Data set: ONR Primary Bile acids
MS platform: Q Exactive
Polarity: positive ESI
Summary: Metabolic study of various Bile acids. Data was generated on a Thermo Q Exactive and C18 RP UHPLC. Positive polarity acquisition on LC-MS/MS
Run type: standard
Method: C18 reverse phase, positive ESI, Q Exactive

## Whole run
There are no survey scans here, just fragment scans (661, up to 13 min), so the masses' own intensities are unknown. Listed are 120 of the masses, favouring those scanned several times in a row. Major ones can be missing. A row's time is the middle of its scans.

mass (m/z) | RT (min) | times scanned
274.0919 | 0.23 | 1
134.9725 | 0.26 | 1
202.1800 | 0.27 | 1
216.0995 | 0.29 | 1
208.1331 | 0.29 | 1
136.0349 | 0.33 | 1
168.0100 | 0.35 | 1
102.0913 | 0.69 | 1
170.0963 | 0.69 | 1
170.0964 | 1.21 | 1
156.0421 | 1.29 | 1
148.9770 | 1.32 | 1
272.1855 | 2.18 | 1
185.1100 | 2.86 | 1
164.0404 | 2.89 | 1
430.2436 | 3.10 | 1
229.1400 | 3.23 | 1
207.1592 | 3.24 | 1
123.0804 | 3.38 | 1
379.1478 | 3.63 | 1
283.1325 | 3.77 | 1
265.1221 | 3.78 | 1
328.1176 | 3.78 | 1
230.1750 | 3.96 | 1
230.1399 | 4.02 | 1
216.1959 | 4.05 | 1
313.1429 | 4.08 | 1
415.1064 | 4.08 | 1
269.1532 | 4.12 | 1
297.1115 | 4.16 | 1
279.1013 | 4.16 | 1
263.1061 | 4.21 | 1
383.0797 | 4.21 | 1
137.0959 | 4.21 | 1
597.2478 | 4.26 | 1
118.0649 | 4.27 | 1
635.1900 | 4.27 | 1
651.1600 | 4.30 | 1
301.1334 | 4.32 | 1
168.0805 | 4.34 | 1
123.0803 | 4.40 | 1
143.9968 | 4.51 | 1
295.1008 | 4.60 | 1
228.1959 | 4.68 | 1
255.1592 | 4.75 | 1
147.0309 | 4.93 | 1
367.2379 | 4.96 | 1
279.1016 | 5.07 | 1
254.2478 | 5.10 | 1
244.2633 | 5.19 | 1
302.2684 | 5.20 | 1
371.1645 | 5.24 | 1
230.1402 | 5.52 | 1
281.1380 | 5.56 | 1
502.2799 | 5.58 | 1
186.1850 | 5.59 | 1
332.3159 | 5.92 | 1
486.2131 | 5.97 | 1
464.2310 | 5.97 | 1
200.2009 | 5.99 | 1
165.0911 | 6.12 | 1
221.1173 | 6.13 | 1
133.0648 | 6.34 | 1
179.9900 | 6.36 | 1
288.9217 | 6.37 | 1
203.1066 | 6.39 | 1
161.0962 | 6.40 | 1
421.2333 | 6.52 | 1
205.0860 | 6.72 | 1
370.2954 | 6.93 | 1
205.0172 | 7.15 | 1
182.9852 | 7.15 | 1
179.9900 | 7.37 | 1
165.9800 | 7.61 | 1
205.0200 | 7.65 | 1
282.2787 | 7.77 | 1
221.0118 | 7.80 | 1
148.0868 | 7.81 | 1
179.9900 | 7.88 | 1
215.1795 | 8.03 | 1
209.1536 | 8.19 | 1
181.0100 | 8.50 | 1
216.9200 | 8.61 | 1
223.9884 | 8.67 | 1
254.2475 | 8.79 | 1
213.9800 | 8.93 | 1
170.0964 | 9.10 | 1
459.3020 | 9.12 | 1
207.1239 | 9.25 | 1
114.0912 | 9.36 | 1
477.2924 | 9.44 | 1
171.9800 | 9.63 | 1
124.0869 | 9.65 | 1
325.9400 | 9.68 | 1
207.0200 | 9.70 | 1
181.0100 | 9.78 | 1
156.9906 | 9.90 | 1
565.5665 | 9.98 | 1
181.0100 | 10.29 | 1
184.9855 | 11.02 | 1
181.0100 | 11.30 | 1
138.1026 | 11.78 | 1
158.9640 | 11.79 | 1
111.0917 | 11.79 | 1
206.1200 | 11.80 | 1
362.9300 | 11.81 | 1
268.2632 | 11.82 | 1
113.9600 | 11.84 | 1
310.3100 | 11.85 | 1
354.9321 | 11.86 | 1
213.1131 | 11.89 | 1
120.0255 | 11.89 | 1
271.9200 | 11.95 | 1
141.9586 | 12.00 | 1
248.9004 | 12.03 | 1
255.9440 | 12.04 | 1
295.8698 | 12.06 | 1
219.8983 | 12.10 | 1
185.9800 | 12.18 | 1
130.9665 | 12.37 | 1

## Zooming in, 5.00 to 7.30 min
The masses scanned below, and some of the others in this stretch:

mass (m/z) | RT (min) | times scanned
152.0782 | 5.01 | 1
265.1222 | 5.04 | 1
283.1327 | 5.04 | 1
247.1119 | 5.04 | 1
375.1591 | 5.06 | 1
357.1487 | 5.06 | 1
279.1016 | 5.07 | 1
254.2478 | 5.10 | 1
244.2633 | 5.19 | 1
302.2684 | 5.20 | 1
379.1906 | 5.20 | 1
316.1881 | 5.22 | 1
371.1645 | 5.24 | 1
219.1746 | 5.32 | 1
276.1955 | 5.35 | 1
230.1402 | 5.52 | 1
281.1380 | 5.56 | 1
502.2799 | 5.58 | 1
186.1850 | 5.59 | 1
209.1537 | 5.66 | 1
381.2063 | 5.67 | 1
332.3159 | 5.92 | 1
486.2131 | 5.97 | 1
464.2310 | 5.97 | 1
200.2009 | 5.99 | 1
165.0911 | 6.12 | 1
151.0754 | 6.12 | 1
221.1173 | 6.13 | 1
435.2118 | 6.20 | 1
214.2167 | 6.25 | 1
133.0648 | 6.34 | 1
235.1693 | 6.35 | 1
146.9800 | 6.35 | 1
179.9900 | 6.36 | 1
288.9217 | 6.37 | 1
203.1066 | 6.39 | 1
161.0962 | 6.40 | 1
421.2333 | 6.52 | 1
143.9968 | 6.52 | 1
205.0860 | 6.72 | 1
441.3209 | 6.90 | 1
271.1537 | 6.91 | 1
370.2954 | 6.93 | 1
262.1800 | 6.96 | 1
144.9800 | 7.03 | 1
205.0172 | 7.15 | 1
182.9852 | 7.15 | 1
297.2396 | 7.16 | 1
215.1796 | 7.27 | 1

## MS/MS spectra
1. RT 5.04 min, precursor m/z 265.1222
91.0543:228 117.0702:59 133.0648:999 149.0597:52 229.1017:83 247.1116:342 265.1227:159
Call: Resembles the [M+H-H2O]+ spectrum of Enterolactone (O=C1OCC(Cc2cccc(O)c2)C1Cc1cccc(O)c1, m/z 281.1172); the precursor differs by -O. Ion formula C18H17O2+.
Annotated peaks:
- m/z 91.0543 C7H7+ (C11H10O2 lost)
- m/z 117.0702 C9H9+ (C9H8O2 lost)
- m/z 133.0648 C9H9O+ (C9H8O lost)
- m/z 149.0597 C9H9O2+ (C9H8 lost)
- m/z 229.1017 C18H13+ (2 H2O lost)
- m/z 247.1116 C18H15O+ (H2O lost)
- m/z 265.1227 precursor

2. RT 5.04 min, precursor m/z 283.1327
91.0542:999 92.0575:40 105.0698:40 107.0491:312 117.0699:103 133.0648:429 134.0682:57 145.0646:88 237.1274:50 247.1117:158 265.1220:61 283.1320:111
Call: Likely formula C18H18O3 ([M+H]+, ion C18H19O3+). Confidence 1.00. Likely class: Furanoid lignans.
Structure candidates for C18H18O3 [M+H]+, most likely first:
- 25% 4-benzyl-3-[(3-hydroxyphenyl)methyl]oxolan-2-one, O=C1OCC(Cc2ccccc2)C1Cc1cccc(O)c1
- 8% 3-benzyl-4-[(3-hydroxyphenyl)methyl]oxolan-2-one, O=C1OCC(Cc2cccc(O)c2)C1Cc1ccccc1 (in silico)
- 3% 4-benzyl-3-[(4-hydroxyphenyl)methyl]oxolan-2-one, O=C1OCC(Cc2ccccc2)C1Cc1ccc(O)cc1
- 3% O=C1OCC(Cc2ccc(O)cc2)C1Cc1ccccc1 (in silico)
- 61% not listed
Annotated peaks:
- m/z 91.0542 C7H7+ (C11H12O3 lost)
- m/z 105.0698 C8H9+ (C10H10O3 lost)
- m/z 107.0491 C7H7O+ (C11H12O2 lost)
- m/z 117.0699 C9H9+ (C9H10O3 lost)
- m/z 133.0648 C9H9O+ (C9H10O2 lost)
- m/z 145.0646 C10H9O+ (C8H10O2 lost)
- m/z 237.1274 C17H17O+ (CH2O2 lost)
- m/z 247.1117 C18H15O+ (2 H2O lost)
- m/z 265.1220 C18H17O2+ (H2O lost)
- m/z 283.1320 precursor

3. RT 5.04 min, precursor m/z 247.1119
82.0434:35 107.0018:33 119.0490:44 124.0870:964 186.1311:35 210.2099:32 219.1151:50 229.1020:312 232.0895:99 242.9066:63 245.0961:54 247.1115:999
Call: Comes out with scan 2, and the two masses fit one molecule, C18H18O3, as [M+H]+ there and [M+H-2H2O]+ here. So this ion is probably C18H15O+.

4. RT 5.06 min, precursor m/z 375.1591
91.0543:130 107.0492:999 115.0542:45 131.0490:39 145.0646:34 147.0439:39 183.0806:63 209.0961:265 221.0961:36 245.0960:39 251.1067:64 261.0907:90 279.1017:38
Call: Ion formula C24H23O4+; adduct and structure open. Confidence 0.99.
Annotated peaks:
- m/z 91.0543 C7H7+
- m/z 107.0492 C7H7O+
- m/z 115.0542 C9H7+
- m/z 183.0806 C13H11O+ (C11H12O3 lost)
- m/z 209.0961 C15H13O+ (C9H10O3 lost)
- m/z 251.1067 C17H15O2+ (C7H8O2 lost)
- m/z 261.0907 C18H13O2+ (C6H10O2 lost)

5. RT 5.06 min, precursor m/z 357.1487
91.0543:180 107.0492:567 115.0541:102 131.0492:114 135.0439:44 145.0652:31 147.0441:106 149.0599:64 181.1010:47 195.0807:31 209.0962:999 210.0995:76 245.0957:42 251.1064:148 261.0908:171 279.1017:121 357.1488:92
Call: Ion formula C24H21O3+; adduct and structure open. Confidence 0.93.
Annotated peaks:
- m/z 91.0543 C7H7+
- m/z 107.0492 C7H7O+
- m/z 115.0541 C9H7+
- m/z 131.0492 C9H7O+
- m/z 135.0439 C8H7O2+
- m/z 147.0441 C9H7O2+
- m/z 149.0599 C9H9O2+
- m/z 181.1010 C14H13+ (C10H8O3 lost)
- m/z 209.0962 C15H13O+ (C9H8O2 lost)
- m/z 245.0957 C18H13O+ (C6H8O2 lost)
- m/z 251.1064 C17H15O2+ (C7H6O lost)
- m/z 261.0908 C18H13O2+ (C6H8O lost)
- m/z 279.1017 C18H15O3+ (C6H6 lost)
- m/z 357.1488 precursor

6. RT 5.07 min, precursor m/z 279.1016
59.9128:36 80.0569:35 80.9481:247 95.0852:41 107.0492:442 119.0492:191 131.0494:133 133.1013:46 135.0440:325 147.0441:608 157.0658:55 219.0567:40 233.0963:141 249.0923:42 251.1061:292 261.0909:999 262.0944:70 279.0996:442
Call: Ion formula C18H15O3+; adduct and structure open. Confidence 1.00.
Annotated peaks:
- m/z 107.0492 C7H7O+ (C11H8O2 lost)
- m/z 119.0492 C8H7O+ (C10H8O2 lost)
- m/z 131.0494 C9H7O+ (C9H8O2 lost)
- m/z 135.0440 C8H7O2+ (C10H8O lost)
- m/z 147.0441 C9H7O2+ (C9H8O lost)
- m/z 233.0963 C17H13O+ (CH2O2 lost)
- m/z 251.1061 C17H15O2+ (CO lost)
- m/z 261.0909 C18H13O2+ (H2O lost)
- m/z 279.0996 precursor

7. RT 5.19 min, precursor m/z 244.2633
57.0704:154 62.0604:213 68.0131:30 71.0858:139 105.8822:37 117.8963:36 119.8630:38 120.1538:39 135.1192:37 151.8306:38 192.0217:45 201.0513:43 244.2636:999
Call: Tentative composition C15H34NO+. The call may need more than this one scan. Confidence 0.70.
Structure candidates for C15H33NO [M+H]+, most likely first:
- 10% 2-(tridecan-2-ylamino)ethanol, CCCCCCCCCCCC(C)NCCO
- 90% not listed
Annotated peaks:
- m/z 57.0704 C4H9+ (C11H25NO lost)
- m/z 62.0604 C2H8NO+ (C13H26 lost)
- m/z 71.0858 C5H11+ (C10H23NO lost)
- m/z 244.2636 precursor

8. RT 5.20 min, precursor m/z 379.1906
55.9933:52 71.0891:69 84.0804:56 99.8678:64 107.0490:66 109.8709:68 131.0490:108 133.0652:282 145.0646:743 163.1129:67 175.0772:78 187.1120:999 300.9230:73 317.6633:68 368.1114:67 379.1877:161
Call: Tentative formulas, best first: C24H27O4+, score 0.75. The first would be C24H26O4 as [M+H]+. Under C24H27O4+: fragments: 187.1120 C13H15O+, 145.0646 C10H9O+, 133.0652 C9H9O+, 131.0490 C9H7O+, 107.0490 C7H7O+.

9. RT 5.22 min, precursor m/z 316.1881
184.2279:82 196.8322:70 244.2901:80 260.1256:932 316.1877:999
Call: Likely formula C17H27NO3 ([M+Na]+, ion C17H27NNaO3+). Confidence 0.78.
Annotated peaks:
- m/z 260.1256 C13H19NNaO3+ (C4H8 lost)
- m/z 316.1877 precursor

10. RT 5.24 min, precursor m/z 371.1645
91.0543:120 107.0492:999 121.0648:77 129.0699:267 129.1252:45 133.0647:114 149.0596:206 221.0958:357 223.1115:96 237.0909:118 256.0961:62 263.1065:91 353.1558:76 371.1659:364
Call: Tentative formulas, best first: C25H23O3+, score 0.88. Under C25H23O3+: peaks explained: 263.1065 C18H15O2+, 237.0909 C16H13O2+, 223.1115 C16H15O+, 221.0958 C16H13O+, 149.0596 C9H9O2+, 133.0647 C9H9O+, 129.0699 C10H9+, 121.0648 C8H9O+, 107.0492 C7H7O+, 91.0543 C7H7+.

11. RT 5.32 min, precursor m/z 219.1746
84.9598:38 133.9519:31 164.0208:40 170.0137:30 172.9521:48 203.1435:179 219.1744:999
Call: Tentative formulas, best first: C15H23O+, score 0.17.

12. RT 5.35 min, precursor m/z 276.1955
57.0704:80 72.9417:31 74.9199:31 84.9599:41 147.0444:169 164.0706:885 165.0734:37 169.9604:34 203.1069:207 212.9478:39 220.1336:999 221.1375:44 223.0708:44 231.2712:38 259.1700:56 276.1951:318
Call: Likely formula C17H25NO2 ([M+H]+, ion C17H26NO2+). Confidence 0.82.
Structure candidates for C17H25NO2 [M+H]+, most likely first:
- 24% N-(3,5-ditert-butyl-4-hydroxyphenyl)prop-2-enamide, C=CC(=O)Nc1cc(C(C)(C)C)c(O)c(C(C)(C)C)c1
- 5% 2,6-ditert-butyl-4-(2-isocyanatoethyl)phenol, CC(C)(C)c1cc(CCN=C=O)cc(C(C)(C)C)c1O
- 3% 2,6-ditert-butyl-4-(4,5-dihydro-1,3-oxazol-2-yl)phenol, CC(C)(C)c1cc(C2=NCCO2)cc(C(C)(C)C)c1O
- 68% not listed
Annotated peaks:
- m/z 57.0704 C4H9+
- m/z 147.0444 C9H7O2+ (C8H19N lost)
- m/z 164.0706 C9H10NO2+ (C8H16 lost)
- m/z 203.1069 C13H15O2+ (C4H11N lost)
- m/z 220.1336 C13H18NO2+ (C4H8 lost)
- m/z 259.1700 C17H23O2+ (NH3 lost)
- m/z 276.1951 precursor

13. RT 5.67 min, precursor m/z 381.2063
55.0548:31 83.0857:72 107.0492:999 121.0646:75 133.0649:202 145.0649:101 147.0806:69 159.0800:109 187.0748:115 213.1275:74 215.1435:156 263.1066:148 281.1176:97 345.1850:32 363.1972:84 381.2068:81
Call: Likely formula C24H28O4 ([M+H]+, ion C24H29O4+). Confidence 0.72.
Structure candidates for C24H28O4 [M+H]+, most likely first:
- 33% Diethylstilbestrol dipropionate, CCC(=O)Oc1ccc(C(CC)=C(CC)c2ccc(OC(=O)CC)cc2)cc1
- 67% not listed
Annotated peaks:
- m/z 83.0857 C6H11+
- m/z 107.0492 C7H7O+
- m/z 121.0646 C8H9O+
- m/z 133.0649 C9H9O+
- m/z 145.0649 C10H9O+
- m/z 147.0806 C10H11O+
- m/z 159.0800 C11H11O+
- m/z 187.0748 C12H11O2+ (C12H18O2 lost)
- m/z 213.1275 C15H17O+ (C9H12O3 lost)
- m/z 215.1435 C15H19O+ (C9H10O3 lost)
- m/z 263.1066 C18H15O2+ (C6H14O2 lost)
- m/z 281.1176 C18H17O3+ (C6H12O lost)
- m/z 381.2068 precursor

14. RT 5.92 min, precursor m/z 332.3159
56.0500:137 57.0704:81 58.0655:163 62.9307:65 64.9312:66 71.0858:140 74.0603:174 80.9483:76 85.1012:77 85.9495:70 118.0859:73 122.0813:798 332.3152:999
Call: Ion formula C19H42NO3+; adduct and structure open. Confidence 0.95. Likely class: Organonitrogen compounds.
Structure candidates for C19H42NO3 [M]+, most likely first:
- 15% CCCCCCCCCCCCCCC[N+](O)(CCO)CCO (in silico)
- 85% not listed
Annotated peaks:
- m/z 56.0500 C3H6N+
- m/z 57.0704 C4H9+
- m/z 58.0655 C3H8N+
- m/z 71.0858 C5H11+
- m/z 74.0603 C3H8NO+
- m/z 85.1012 C6H13+
- m/z 118.0859 C5H12NO2+
- m/z 122.0813 C4H12NO3+
- m/z 332.3152 precursor

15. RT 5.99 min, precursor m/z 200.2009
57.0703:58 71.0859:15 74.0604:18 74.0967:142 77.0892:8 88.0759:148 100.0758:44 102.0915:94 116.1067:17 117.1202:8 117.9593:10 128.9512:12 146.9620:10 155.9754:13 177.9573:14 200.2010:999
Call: Likely formula C12H25NO ([M+H]+, ion C12H26NO+). Confidence 0.97. Likely class: Fatty Acyls.
Structure candidates for C12H25NO [M+H]+, most likely first:
- 9% N,N-diethyloctanamide, CCCCCCCC(=O)N(CC)CC
- 7% Dodecanamide, CCCCCCCCCCCC(N)=O
- 84% not listed
Annotated peaks:
- m/z 57.0703 C4H9+ (C8H17NO lost)
- m/z 71.0859 C5H11+ (C7H15NO lost)
- m/z 74.0604 C3H8NO+ (C9H18 lost)
- m/z 74.0967 C4H12N+ (C8H14O lost)
- m/z 88.0759 C4H10NO+ (C8H16 lost)
- m/z 100.0758 C5H10NO+ (C7H16 lost)
- m/z 102.0915 C5H12NO+ (C7H14 lost)
- m/z 116.1067 C6H14NO+ (C6H12 lost)
- m/z 200.2010 precursor

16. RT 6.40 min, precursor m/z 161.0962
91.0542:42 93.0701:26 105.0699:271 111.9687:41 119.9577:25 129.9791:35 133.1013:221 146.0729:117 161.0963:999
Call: Ion formula C11H13O+; adduct and structure open. Confidence 1.00.
Structure candidates, most likely first:
- 4% 2,8-dimethyl-3,4-dihydro-2H-chromen-4-ol, Cc1cccc2c1OC(C)CC2O as [M+H-H2O]+
- 3% 2,6-dimethyl-2H-chromene, Cc1ccc2c(c1)C=CC(C)O2 as [M+H]+
- 3% 2,7-dimethyl-2H-chromene, Cc1ccc2c(c1)OC(C)C=C2 as [M+H]+
- 3% Cc1ccc2c(c1)C(O)C(C)CO2 as [M+H-H2O]+ (in silico)
- 87% not listed
Annotated peaks:
- m/z 91.0542 C7H7+ (C4H6O lost)
- m/z 93.0701 C7H9+ (C4H4O lost)
- m/z 105.0699 C8H9+ (C3H4O lost)
- m/z 133.1013 C10H13+ (CO lost)
- m/z 146.0729 C10H10O+•
- m/z 161.0963 precursor

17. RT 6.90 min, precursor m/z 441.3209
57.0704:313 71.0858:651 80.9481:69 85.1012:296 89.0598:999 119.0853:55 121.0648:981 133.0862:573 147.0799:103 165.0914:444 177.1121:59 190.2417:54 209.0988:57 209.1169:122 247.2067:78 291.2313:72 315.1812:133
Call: [M+H]+ of C25H44O6; a weak lead is CCCCCCCCCc1ccc(OCCOCCOCCOCCOCCO)cc1 or something close to it. Confidence 0.52.
Structure candidates for C25H44O6 [M+H]+, most likely first:
- 28% CCCCCCCCCc1ccc(OCCOCCOCCOCCOCCO)cc1
- 14% CCCCCCC(C)(C)c1ccc(OCCOCCOCCOCCOCCO)cc1
- 58% not listed
Annotated peaks:
- m/z 57.0704 C4H9+
- m/z 71.0858 C5H11+
- m/z 85.1012 C6H13+
- m/z 119.0853 C9H11+
- m/z 121.0648 C8H9O+
- m/z 147.0799 C10H11O+
- m/z 165.0914 C10H13O2+
- m/z 209.1169 C12H17O3+
- m/z 291.2313 C19H31O2+ (C6H14O4 lost)
- m/z 315.1812 C16H27O6+ (C9H18 lost)

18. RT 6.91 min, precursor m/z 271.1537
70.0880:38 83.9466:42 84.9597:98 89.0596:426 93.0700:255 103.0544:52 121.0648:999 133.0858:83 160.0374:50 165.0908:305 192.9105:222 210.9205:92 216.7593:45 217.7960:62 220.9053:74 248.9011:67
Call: Likely 2-[2-[2-(2-phenoxyethoxy)ethoxy]ethoxy]ethanol, OCCOCCOCCOCCOc1ccccc1 (C14H22O5, [M+H]+). Confidence 0.74. Likely class: Phenol ethers.
Structure candidates for C14H22O5 [M+H]+, most likely first:
- 74% 2-[2-[2-(2-phenoxyethoxy)ethoxy]ethoxy]ethanol, OCCOCCOCCOCCOc1ccccc1
- 26% not listed
Annotated peaks:
- m/z 89.0596 C4H9O2+ (*CCOCCO)
- m/z 93.0700 C7H9+ (C7H14O5 lost)
- m/z 103.0544 C8H7+
- m/z 121.0648 C8H9O+ (*CCOc1ccccc1)
- m/z 133.0858 C6H13O3+ (*CCOCCOCCO)
- m/z 165.0908 C10H13O2+ (*CCOCCOc1ccccc1)

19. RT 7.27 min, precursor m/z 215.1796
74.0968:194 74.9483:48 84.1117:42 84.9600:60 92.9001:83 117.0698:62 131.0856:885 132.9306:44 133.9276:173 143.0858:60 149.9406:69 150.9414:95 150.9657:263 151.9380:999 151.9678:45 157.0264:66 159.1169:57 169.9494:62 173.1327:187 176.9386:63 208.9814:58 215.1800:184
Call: Tentative composition C16H23+. The call may need more than this one scan. Some main peaks are unassigned, so the spectrum may be mixed.

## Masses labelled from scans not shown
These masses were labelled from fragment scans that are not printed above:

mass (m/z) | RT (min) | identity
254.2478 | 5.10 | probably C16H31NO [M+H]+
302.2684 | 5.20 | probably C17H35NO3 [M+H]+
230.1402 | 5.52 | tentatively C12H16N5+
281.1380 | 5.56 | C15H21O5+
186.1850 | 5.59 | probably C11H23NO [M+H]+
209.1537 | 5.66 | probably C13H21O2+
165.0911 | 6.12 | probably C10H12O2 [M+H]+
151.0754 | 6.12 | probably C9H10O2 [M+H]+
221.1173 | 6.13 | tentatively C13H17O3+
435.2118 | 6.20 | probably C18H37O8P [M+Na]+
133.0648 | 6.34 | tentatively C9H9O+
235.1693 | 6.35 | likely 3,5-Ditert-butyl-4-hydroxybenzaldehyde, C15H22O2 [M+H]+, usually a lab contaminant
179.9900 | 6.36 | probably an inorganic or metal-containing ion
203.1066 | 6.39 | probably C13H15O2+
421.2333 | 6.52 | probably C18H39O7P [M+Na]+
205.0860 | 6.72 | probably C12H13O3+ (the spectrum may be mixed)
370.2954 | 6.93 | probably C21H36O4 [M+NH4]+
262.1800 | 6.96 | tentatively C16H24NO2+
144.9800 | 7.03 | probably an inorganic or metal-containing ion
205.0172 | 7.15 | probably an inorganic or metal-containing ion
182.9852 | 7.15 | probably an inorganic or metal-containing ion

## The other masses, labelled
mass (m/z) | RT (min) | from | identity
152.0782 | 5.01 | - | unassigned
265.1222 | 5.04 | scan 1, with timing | probably [M+H-H2O]+ of the molecule that gives 283.1327 (C18H18O3)
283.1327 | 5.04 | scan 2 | probably C18H18O3 [M+H]+
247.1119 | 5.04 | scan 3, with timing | probably [M+H-2H2O]+ of the molecule that gives 283.1327 (C18H18O3)
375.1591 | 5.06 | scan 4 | C24H23O4+
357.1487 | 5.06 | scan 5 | C24H21O3+
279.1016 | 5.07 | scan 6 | C18H15O3+
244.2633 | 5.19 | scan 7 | tentatively C15H34NO+
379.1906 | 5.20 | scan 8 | unassigned
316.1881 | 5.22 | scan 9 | probably C17H27NO3 [M+Na]+
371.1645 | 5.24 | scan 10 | unassigned
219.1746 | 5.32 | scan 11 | unassigned
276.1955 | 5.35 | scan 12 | probably C17H25NO2 [M+H]+
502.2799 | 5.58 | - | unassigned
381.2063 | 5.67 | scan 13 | probably C24H28O4 [M+H]+
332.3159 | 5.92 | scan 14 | C19H42NO3+
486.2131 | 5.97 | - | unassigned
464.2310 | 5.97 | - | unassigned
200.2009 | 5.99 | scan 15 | probably C12H25NO [M+H]+
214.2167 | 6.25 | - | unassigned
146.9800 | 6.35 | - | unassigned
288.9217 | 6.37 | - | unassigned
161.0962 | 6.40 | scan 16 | C11H13O+
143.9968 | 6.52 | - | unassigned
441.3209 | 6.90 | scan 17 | tentatively CCCCCCCCCc1ccc(OCCOCCOCCOCCOCCO)cc1 or an isomer, C25H44O6 [M+H]+, usually a lab contaminant
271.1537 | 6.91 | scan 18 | likely 2-[2-[2-(2-phenoxyethoxy)ethoxy]ethoxy]ethanol, C14H22O5 [M+H]+, usually a lab contaminant
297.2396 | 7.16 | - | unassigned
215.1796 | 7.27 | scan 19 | tentatively C16H23+ (the spectrum may be mixed)

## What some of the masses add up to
- At 5.04 min, 3 masses probably come from one molecule, C18H18O3: 283.1327 [M+H]+, 265.1222 [M+H-H2O]+ and 247.1119 [M+H-2H2O]+.